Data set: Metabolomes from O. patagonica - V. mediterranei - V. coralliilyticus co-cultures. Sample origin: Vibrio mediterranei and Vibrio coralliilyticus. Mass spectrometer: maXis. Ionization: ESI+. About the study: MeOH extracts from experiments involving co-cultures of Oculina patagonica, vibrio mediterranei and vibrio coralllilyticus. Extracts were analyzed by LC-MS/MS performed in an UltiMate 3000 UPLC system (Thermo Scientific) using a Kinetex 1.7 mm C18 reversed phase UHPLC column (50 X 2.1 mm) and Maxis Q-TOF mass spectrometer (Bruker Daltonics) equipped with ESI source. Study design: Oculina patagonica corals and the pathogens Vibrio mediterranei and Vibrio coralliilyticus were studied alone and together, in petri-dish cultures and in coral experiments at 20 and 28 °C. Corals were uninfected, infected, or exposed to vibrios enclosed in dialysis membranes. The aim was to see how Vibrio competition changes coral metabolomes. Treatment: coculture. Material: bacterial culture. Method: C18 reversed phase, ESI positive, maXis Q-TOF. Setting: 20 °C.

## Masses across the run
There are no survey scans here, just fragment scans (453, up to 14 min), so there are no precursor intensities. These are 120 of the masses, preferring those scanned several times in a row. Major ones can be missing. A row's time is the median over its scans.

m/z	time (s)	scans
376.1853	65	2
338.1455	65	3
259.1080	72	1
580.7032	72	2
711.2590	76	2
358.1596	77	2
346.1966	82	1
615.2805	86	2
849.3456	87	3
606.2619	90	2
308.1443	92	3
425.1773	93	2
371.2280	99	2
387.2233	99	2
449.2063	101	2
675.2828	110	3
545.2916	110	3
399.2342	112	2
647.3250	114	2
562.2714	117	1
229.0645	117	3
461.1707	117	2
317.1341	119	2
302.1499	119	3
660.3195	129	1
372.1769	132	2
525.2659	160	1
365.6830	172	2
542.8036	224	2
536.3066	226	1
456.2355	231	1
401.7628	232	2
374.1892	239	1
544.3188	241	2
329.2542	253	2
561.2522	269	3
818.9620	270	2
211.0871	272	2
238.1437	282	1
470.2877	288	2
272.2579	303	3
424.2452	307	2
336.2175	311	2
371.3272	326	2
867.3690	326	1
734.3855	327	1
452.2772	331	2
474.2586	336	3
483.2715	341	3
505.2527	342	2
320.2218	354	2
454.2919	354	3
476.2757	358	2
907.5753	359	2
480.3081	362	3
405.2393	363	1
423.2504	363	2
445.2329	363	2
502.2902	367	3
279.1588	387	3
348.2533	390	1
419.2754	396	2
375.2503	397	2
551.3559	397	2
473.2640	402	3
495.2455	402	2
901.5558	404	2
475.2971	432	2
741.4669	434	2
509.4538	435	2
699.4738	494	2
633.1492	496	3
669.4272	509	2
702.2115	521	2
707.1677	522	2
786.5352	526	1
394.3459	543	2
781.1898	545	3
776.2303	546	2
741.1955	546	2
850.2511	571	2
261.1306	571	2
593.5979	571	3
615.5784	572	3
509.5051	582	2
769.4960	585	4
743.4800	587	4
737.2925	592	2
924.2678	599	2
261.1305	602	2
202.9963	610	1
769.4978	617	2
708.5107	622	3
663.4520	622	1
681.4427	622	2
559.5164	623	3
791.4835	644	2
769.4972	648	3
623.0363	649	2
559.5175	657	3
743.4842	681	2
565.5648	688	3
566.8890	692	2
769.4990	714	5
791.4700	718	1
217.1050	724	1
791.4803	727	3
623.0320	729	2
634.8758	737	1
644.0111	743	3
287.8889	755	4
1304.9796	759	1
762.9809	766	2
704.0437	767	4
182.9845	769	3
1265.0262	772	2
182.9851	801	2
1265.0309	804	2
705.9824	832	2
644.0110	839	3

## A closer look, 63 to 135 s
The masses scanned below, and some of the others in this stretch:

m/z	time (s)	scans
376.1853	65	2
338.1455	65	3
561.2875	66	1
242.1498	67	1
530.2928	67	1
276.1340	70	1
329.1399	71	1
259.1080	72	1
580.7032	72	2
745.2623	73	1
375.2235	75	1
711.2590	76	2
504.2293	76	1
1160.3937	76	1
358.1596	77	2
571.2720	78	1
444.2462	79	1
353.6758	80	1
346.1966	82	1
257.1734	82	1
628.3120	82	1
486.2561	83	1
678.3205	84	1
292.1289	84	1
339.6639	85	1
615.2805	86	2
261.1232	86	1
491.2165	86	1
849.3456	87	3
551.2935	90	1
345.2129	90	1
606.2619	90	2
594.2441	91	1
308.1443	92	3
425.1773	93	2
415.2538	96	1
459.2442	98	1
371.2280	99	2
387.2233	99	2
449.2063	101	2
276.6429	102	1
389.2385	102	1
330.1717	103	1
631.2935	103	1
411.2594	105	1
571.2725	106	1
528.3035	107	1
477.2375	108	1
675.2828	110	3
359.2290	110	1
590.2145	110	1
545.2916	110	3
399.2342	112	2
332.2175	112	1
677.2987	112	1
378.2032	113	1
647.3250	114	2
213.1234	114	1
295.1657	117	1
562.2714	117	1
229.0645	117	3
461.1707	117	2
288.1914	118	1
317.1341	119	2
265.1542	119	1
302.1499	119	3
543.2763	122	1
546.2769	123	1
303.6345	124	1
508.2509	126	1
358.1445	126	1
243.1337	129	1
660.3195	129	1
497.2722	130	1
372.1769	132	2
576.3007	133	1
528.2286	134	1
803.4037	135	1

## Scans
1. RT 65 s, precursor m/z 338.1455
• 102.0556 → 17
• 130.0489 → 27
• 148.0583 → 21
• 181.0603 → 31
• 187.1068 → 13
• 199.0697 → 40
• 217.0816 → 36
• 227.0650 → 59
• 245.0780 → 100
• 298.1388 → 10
Small ions: 102.0556 C4H8NO2+.

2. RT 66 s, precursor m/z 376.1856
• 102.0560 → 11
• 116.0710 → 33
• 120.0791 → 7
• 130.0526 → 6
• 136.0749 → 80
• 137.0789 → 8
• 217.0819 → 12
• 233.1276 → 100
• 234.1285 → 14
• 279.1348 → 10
[M+H]+ of C19H25N3O5; a weak lead is Pro-Tyr-Pro, O=C(NC(Cc1ccc(O)cc1)C(=O)N1CCCC1C(=O)O)C1CCCN1 or something close to it.
Peak assignments:
- 102.0560: C4H8NO2+
- 116.0710: C5H10NO2+
- 136.0749: C8H10NO+
- 217.0819: C8H13N2O5+
- 233.1276: C13H17N2O2+
- 279.1348: C14H19N2O4+

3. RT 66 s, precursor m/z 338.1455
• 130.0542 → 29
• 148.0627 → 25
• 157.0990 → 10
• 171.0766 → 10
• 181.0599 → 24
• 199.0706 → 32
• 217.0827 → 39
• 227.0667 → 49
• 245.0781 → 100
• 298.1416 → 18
Not annotated.

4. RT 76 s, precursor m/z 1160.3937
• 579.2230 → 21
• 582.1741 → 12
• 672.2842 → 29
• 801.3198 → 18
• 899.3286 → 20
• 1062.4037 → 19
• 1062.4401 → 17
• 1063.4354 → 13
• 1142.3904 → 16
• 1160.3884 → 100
Mass differences fit H2O to 1142.3904.

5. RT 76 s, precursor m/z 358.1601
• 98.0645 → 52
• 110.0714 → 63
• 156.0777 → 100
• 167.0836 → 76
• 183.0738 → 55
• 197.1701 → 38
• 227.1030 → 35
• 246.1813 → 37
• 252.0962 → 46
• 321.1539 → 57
No confident match or formula.

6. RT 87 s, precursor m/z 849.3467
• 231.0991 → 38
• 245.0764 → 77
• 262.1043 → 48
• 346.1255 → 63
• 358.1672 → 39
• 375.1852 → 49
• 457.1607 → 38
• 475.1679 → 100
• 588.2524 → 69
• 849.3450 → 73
Ion formula probably C33H53N8O18+.

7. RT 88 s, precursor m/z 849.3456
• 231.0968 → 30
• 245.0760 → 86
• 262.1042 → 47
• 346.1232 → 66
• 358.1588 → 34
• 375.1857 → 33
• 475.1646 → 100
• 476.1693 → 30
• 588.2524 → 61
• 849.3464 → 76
Ion formula probably C33H53N8O18+.

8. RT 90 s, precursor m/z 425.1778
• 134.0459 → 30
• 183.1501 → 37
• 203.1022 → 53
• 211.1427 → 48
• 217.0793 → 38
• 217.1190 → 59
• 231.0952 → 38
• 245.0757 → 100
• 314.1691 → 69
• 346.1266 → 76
Unknown.

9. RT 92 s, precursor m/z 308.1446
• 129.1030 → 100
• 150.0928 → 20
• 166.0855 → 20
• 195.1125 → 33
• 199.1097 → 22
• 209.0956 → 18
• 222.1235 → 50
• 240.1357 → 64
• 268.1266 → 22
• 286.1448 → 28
Ranked ion formulas (unconfirmed): C11H22N3O7+ 0.14.

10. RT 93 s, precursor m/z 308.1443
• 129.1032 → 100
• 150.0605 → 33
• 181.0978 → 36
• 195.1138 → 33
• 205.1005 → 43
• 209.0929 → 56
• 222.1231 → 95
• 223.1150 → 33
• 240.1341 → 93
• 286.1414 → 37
Small ions: 129.1032 C6H13N2O+. Ranked ion formulas (unconfirmed): C11H22N3O7+ 0.11.

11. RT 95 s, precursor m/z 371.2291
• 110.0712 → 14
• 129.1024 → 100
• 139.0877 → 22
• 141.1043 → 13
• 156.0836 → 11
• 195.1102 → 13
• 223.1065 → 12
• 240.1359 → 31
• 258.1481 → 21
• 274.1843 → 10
Ion formula probably C17H31N4O5+. This scan alone may not settle the call.
Peak assignments:
- 110.0712: C5H8N3+
- 129.1024: C6H13N2O+
- 139.0877: C7H11N2O+
- 223.1065: C11H15N2O3+
- 258.1481: C16H20NO2+

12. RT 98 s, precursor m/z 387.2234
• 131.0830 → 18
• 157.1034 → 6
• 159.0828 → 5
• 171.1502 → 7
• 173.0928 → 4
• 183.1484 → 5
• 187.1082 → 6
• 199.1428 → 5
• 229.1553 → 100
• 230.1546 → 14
Ion formula probably C17H31N4O6+.
Peak assignments:
- 171.1502: C9H19N2O+
- 173.0928: C7H13N2O3+
- 183.1484: C10H19N2O+
- 187.1082: C8H15N2O3+
- 199.1428: C10H19N2O2+
- 229.1553: C11H21N2O3+
- 230.1546: C15H20NO+

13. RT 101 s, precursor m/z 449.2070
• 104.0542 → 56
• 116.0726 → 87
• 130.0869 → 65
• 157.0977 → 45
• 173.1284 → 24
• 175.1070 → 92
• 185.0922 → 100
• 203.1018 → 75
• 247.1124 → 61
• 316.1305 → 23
[M+H]+ of C18H32N4O7S; a weak lead is CSCCC(NC(=O)C(NC(=O)C(N)C(C)O)C(C)O)C(=O)N1CCCC1C(=O)O or something close to it. Likely class: Carboxylic acids and derivatives.
Peak assignments:
- 104.0542: C4H10NS+
- 130.0869: C6H12NO2+
- 157.0977: C7H13N2O2+
- 173.1284: C8H17N2O2+
- 175.1070: C7H15N2O3+
- 185.0922: C8H13N2O3+
- 203.1018: C8H15N2O4+
- 247.1124: C10H19N2O3S+

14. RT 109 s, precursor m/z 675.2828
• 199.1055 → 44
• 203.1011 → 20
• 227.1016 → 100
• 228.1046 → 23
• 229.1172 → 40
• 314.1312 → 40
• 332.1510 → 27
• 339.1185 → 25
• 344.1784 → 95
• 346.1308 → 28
Likely formula C27H42N6O14 ([M+H]+, ion C27H43N6O14+). Likely class: Polypeptides. This scan alone may not settle the call.
Peak assignments:
- 199.1055: C4H15N4O5+

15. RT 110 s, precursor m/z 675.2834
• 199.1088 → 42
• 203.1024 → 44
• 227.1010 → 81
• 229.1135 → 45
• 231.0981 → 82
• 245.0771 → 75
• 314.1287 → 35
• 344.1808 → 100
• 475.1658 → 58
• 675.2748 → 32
Likely formula C27H42N6O14 ([M+H]+, ion C27H43N6O14+). Likely class: Polypeptides. This scan alone may not settle the call.
Peak assignments:
- 199.1088: C9H15N2O3+
- 229.1135: C5H17N4O6+

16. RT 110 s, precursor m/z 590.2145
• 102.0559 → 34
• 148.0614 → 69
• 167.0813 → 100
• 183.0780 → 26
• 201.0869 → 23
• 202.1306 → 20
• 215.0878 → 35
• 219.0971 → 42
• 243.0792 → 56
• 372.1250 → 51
Ion formula probably C23H36N5O11S+. This scan alone may not settle the call.
Structure candidates for C23H35N5O11S [M+H]+, most likely first:
- CSCCC(NC(=O)C1CCC(=O)N1)C(=O)NC(CCC(=O)O)C(=O)NC(C)C(=O)NC(CCC(=O)O)C(=O)O (in silico) 12%
- none of these 88%
Peak assignments:
- 102.0559: C4H8NO2+
- 167.0813: C8H11N2O2+
- 183.0780: C8H11N2O3+
- 201.0869: C8H13N2O4+
- 202.1306: C7H16N5O2+

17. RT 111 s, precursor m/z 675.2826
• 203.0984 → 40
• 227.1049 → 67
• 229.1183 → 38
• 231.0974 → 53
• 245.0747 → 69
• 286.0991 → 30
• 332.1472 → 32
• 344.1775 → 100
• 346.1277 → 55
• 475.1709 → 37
Likely formula C27H42N6O14 ([M+H]+, ion C27H43N6O14+). Likely class: Polypeptides. This scan alone may not settle the call.
Peak assignments:
- 475.1709: C18H27N4O11+

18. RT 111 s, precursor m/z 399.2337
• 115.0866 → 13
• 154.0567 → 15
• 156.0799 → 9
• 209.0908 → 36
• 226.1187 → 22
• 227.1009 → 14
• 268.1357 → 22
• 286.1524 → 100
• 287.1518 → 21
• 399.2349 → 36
Small ions: 115.0866 C5H11N2O+.

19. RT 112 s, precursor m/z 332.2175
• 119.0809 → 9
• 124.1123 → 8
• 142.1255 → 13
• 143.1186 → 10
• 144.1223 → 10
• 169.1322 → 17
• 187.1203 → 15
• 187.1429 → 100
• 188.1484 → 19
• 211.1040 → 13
Ion formula probably C15H30N3O5+.
Peak assignments:
- 119.0809: C4H11N2O2+
- 124.1123: C8H14N+
- 143.1186: C7H15N2O+
- 187.1429: C9H19N2O2+

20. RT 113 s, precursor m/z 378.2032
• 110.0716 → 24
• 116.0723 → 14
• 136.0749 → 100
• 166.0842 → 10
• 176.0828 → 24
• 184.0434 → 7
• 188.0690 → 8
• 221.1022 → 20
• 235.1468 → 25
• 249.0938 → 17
Likely formula C19H27N3O5 ([M+H]+, ion C19H28N3O5+). Likely class: Carboxylic acids and derivatives. This scan alone may not settle the call.
Structure candidates for C19H27N3O5 [M+H]+, most likely first:
- Tyr-Val-Pro, CC(C)C(NC(=O)C(N)Cc1ccc(O)cc1)C(=O)N1CCCC1C(=O)O 47%
- Val-Tyr-Pro, CC(C)C(N)C(=O)NC(Cc1ccc(O)cc1)C(=O)N1CCCC1C(=O)O 10%
- none of these 43%
Peak assignments:
- 110.0716: C5H8N3+
- 136.0749: C8H10NO+
- 176.0828: C9H10N3O+
- 235.1468: C18H19+

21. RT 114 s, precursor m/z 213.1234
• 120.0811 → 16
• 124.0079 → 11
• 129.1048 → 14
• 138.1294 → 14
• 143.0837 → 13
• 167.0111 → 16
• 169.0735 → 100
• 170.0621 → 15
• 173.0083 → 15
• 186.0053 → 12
Likely formula C10H16N2O3 ([M+H]+, ion C10H17N2O3+). Much of the strong signal is not assigned to this ion.

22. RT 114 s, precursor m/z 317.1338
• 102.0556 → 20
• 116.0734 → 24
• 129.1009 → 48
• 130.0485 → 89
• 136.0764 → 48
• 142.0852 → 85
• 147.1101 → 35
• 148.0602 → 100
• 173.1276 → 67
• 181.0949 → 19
Ion formula probably C13H21N2O7+.

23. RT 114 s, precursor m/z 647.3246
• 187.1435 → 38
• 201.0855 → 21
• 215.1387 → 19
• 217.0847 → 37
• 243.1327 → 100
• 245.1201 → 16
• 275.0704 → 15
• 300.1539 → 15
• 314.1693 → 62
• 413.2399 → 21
Ion formula probably C27H47N6O12+. This spectrum alone may not be enough to confirm it.
Peak assignments:
- 187.1435: C9H19N2O2+
- 215.1387: C10H19N2O3+

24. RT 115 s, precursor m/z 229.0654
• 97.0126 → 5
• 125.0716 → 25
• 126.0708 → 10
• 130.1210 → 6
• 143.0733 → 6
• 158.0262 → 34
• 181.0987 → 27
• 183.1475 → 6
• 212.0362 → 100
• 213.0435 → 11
Likely formula C9H12N2O3S ([M+H]+, ion C9H13N2O3S+). This scan alone may not settle the call.
Peak assignments:
- 125.0716: C6H9N2O+
- 158.0262: C6H8NO2S+
- 181.0987: C9H13N2O2+
- 212.0362: C9H10NO3S+

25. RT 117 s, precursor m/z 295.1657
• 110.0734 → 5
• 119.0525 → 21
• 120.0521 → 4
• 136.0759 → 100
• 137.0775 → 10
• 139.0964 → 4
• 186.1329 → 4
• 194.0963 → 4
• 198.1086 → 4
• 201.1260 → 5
[M+H]+ of C15H22N2O4; a weak lead is H-Tyr-Ile-OH, CCC(C)C(NC(=O)C(N)Cc1ccc(O)cc1)C(=O)O or something close to it. Likely class: Carboxylic acids and derivatives.
Peak assignments:
- 136.0759: C8H10NO+
- 201.1260: C14H17O+

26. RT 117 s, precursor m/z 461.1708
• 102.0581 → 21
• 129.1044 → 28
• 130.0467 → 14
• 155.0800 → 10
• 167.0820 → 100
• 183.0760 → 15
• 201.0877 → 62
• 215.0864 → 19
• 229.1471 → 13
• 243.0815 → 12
Ion formula probably C18H29N4O8S+. This scan alone may not settle the call.
Peak assignments:
- 167.0820: C8H11N2O2+
- 183.0760: C8H11N2O3+
- 201.0877: C8H13N2O4+
- 229.1471: C10H21N4S+

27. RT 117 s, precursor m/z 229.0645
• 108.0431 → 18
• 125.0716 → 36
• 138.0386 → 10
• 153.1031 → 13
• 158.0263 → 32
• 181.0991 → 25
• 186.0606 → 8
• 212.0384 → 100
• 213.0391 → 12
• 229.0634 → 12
Likely formula C9H12N2O3S ([M+H]+, ion C9H13N2O3S+).
Peak assignments:
- 108.0431: C6H6NO+
- 125.0716: C6H9N2O+
- 138.0386: C7H8NS+
- 153.1031: C8H13N2O+
- 158.0263: C6H8NO2S+
- 212.0384: C9H10NO3S+
- 229.0634: precursor

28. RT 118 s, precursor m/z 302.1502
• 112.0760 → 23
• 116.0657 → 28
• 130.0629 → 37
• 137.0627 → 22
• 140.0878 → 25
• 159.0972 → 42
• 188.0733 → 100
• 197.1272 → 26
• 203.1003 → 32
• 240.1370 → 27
Ion formula probably C16H20N3O3+. Much of the strong signal is not assigned to this ion.

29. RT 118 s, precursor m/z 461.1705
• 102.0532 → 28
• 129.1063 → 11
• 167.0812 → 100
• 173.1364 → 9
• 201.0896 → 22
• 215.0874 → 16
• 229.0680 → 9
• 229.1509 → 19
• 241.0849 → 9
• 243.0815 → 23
Ion formula probably C18H29N4O8S+. This scan alone may not settle the call.
Peak assignments:
- 167.0812: C8H11N2O2+
- 173.1364: C10H21S+

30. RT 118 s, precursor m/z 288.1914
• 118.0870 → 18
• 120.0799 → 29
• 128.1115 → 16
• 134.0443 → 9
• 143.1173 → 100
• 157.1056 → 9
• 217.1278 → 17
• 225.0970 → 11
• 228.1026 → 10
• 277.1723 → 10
Likely formula C13H25N3O4 ([M+H]+, ion C13H26N3O4+).
Structure candidates for C13H25N3O4 [M+H]+, most likely first:
- Val-Ala-Val, CC(NC(=O)C(N)C(C)C)C(=O)NC(C(=O)O)C(C)C 10%
- Gly-Ile-Val, CCC(C)C(NC(=O)CN)C(=O)NC(C(=O)O)C(C)C 6%
- Gly-Leu-Val, CC(C)CC(NC(=O)CN)C(=O)NC(C(=O)O)C(C)C 4%
- none of these 80%
Peak assignments:
- 118.0870: C5H12NO2+
- 120.0799: C8H10N+
- 134.0443: C4H8NO4+
- 143.1173: C7H15N2O+

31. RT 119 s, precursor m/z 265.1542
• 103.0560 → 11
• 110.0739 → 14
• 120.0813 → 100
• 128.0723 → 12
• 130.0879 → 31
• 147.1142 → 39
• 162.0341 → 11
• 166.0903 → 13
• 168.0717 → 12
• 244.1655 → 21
Ion formula probably C14H21N2O3+. Likely class: Carboxylic acids and derivatives.
Peak assignments:
- 120.0813: C8H10N+
- 147.1142: C6H15N2O2+

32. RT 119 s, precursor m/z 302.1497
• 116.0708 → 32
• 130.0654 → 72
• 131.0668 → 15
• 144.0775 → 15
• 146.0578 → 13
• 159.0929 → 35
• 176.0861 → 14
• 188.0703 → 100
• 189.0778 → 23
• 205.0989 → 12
Ion formula probably C16H20N3O3+. Likely class: Carboxylic acids and derivatives.
Structure candidates for C16H19N3O3 [M+H]+, most likely first:
- prolyltryptophan, O=C(O)C(Cc1c[nH]c2ccccc12)NC(=O)C1CCCN1 10%
- none of these 90%
Peak assignments:
- 116.0708: C5H10NO2+
- 130.0654: C9H8N+
- 144.0775: C5H10N3O2+
- 159.0929: C10H11N2+
- 188.0703: C11H10NO2+
- 205.0989: C11H13N2O2+

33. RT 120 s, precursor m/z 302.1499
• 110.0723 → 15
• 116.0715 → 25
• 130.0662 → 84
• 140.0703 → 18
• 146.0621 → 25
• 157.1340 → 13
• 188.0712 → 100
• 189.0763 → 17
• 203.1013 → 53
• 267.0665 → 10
Ion formula probably C16H20N3O3+.
Structure candidates for C16H19N3O3 [M+H]+, most likely first:
- prolyltryptophan, O=C(O)C(Cc1c[nH]c2ccccc12)NC(=O)C1CCCN1 20%
- none of these 80%
Peak assignments:
- 110.0723: C5H8N3+
- 116.0715: C5H10NO2+
- 130.0662: C9H8N+
- 140.0703: C7H10NO2+
- 188.0712: C11H10NO2+

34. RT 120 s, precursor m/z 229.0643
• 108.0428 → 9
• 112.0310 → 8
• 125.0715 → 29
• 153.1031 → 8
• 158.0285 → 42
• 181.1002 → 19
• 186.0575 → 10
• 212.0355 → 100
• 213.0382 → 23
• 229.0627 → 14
The ion is C9H13N2O3S+. This scan alone may not settle the call.

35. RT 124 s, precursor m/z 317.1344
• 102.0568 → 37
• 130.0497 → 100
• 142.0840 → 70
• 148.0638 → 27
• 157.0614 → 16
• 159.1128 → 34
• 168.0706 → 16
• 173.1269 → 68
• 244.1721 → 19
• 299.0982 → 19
Ion formula probably C13H21N2O7+.

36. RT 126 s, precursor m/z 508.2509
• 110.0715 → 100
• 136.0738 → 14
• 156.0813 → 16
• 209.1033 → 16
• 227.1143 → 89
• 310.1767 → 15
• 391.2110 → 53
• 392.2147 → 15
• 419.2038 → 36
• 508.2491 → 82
Likely formula C22H33N7O7 ([M+H]+, ion C22H34N7O7+). Likely class: Polypeptides.
Peak assignments:
- 110.0715: C5H8N3+
- 156.0813: C11H10N+
- 391.2110: C18H27N6O4+
- 419.2038: C19H27N6O5+
- 508.2491: precursor

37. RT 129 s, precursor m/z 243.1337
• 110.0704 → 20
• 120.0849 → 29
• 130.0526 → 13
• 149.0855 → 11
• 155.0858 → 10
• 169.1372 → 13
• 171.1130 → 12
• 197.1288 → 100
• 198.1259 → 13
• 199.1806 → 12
Likely formula C11H18N2O4 ([M+H]+, ion C11H19N2O4+). Likely class: Carboxylic acids and derivatives.
Peak assignments:
- 171.1130: C8H15N2O2+
- 197.1288: C10H17N2O2+

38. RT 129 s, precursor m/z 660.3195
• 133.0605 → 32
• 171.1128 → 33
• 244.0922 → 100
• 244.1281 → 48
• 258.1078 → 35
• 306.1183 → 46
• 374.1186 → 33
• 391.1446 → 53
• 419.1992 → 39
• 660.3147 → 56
Likely formula C27H45N7O12 ([M+H]+, ion C27H46N7O12+).
Peak assignments:
- 133.0605: C4H9N2O3+
- 171.1128: C8H15N2O2+
- 244.0922: C9H14N3O5+
- 258.1078: C10H16N3O5+
- 660.3147: precursor

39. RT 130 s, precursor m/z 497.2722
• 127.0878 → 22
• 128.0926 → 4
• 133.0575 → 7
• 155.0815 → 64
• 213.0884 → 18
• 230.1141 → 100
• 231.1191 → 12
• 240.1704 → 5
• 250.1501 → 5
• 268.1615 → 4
[M+H]+ of C22H36N6O7; a weak lead is CCC(C)C(NC(=O)C1CCCN1C(=O)CN)C(=O)N1CCCC1C(=O)NC(CC(N)=O)C(=O)O or something close to it. Likely class: Polypeptides.
Peak assignments:
- 127.0878: C6H11N2O+
- 155.0815: C7H11N2O2+
- 230.1141: C9H16N3O4+
- 240.1704: C12H22N3O2+
- 250.1501: C8H20N5O4+

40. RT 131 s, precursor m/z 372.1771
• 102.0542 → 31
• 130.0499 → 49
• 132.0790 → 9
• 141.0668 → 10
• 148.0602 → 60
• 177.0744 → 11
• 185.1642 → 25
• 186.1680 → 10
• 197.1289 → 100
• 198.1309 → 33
Likely formula C16H25N3O7 ([M+H]+, ion C16H26N3O7+). This scan alone may not settle the call.
Structure candidates for C16H25N3O7 [M+H]+, most likely first:
- CC(C)CC(NC(=O)C1CCC(=O)N1)C(=O)NC(CCC(=O)O)C(=O)O (in silico) 10%
- CCC(C)C(NC(=O)C1CCC(=O)N1)C(=O)NC(CCC(=O)O)C(=O)O (in silico) 3%
- none of these 87%
Peak assignments:
- 102.0542: C4H8NO2+
- 130.0499: C5H8NO3+
- 141.0668: C6H9N2O2+
- 148.0602: C5H10NO4+
- 185.1642: C10H21N2O+
- 197.1289: C10H17N2O2+

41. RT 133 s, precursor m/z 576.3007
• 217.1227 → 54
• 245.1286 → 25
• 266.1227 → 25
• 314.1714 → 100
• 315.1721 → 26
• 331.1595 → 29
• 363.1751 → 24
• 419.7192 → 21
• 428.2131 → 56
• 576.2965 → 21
Unassigned.

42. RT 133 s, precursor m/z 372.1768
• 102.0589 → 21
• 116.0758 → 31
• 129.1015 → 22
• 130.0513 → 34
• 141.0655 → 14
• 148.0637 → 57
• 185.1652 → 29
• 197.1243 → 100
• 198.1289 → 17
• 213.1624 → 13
The ion is C16H26N3O7+. This scan alone may not settle the call.

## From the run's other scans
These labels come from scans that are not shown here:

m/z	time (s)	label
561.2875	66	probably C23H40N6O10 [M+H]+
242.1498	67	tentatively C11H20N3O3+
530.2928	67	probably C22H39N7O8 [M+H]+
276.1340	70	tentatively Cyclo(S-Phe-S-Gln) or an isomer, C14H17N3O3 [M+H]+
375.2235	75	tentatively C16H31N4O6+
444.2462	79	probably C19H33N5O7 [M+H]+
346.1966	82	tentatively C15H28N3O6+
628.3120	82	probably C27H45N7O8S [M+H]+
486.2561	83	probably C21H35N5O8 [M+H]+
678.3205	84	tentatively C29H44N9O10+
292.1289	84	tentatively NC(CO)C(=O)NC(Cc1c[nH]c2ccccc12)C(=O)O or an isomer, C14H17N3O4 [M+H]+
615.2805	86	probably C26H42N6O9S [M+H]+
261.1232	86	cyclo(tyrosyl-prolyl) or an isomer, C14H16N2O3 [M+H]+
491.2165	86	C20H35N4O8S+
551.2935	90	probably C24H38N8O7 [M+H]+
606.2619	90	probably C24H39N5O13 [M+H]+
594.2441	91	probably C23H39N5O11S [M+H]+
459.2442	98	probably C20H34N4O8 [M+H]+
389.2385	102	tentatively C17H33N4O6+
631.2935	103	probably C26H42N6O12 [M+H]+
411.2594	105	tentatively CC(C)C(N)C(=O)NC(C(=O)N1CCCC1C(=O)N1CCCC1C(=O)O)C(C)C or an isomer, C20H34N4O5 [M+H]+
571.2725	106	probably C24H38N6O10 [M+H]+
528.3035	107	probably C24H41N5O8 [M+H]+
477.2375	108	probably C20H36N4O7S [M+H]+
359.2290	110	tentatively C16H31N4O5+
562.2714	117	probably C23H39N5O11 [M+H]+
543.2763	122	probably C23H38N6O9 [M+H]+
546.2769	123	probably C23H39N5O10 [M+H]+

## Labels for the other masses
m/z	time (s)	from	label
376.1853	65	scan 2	tentatively Pro-Tyr-Pro or an isomer, C19H25N3O5 [M+H]+
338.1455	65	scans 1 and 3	unknown
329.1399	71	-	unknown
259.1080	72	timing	probably [M+H-NH3]+ of the molecule that gives 276.1340 (tentatively Cyclo(S-Phe-S-Gln) or an isomer)
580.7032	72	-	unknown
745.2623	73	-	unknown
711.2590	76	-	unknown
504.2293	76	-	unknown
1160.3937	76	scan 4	unknown
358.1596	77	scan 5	unknown
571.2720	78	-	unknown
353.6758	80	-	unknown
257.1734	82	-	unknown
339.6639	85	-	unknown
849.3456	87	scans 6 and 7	tentatively C33H53N8O18+
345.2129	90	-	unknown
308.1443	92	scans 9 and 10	unknown
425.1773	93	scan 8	unknown
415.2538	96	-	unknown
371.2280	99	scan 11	tentatively C17H31N4O5+
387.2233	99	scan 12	tentatively C17H31N4O6+
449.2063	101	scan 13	tentatively CSCCC(NC(=O)C(NC(=O)C(N)C(C)O)C(C)O)C(=O)N1CCCC1C(=O)O or an isomer, C18H32N4O7S [M+H]+
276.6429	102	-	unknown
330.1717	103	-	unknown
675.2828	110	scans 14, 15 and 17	probably C27H42N6O14 [M+H]+
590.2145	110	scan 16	tentatively C23H36N5O11S+
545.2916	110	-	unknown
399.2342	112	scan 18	unknown
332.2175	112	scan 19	tentatively C15H30N3O5+
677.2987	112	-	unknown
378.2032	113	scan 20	probably C19H27N3O5 [M+H]+
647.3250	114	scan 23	tentatively C27H47N6O12+
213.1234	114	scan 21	probably C10H16N2O3 [M+H]+ (the spectrum may be mixed)
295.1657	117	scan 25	tentatively H-Tyr-Ile-OH or an isomer, C15H22N2O4 [M+H]+
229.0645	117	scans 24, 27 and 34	probably C9H12N2O3S [M+H]+
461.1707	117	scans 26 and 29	tentatively C18H29N4O8S+
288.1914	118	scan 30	probably C13H25N3O4 [M+H]+
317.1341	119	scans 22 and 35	tentatively C13H21N2O7+
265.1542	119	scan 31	tentatively C14H21N2O3+
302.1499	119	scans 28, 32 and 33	tentatively C16H20N3O3+ (the spectrum may be mixed)
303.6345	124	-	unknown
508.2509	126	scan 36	probably C22H33N7O7 [M+H]+
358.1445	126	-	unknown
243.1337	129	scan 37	probably C11H18N2O4 [M+H]+
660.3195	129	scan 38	probably C27H45N7O12 [M+H]+
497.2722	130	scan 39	tentatively CCC(C)C(NC(=O)C1CCCN1C(=O)CN)C(=O)N1CCCC1C(=O)NC(CC(N)=O)C(=O)O or an isomer, C22H36N6O7 [M+H]+
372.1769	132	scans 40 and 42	probably C16H25N3O7 [M+H]+
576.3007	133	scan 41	unknown
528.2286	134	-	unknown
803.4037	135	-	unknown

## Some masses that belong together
- At 70 s, 2 masses probably come from one molecule, tentatively Cyclo(S-Phe-S-Gln) or an isomer (C14H17N3O3): 276.1340 [M+H]+ and 259.1080 [M+H-NH3]+.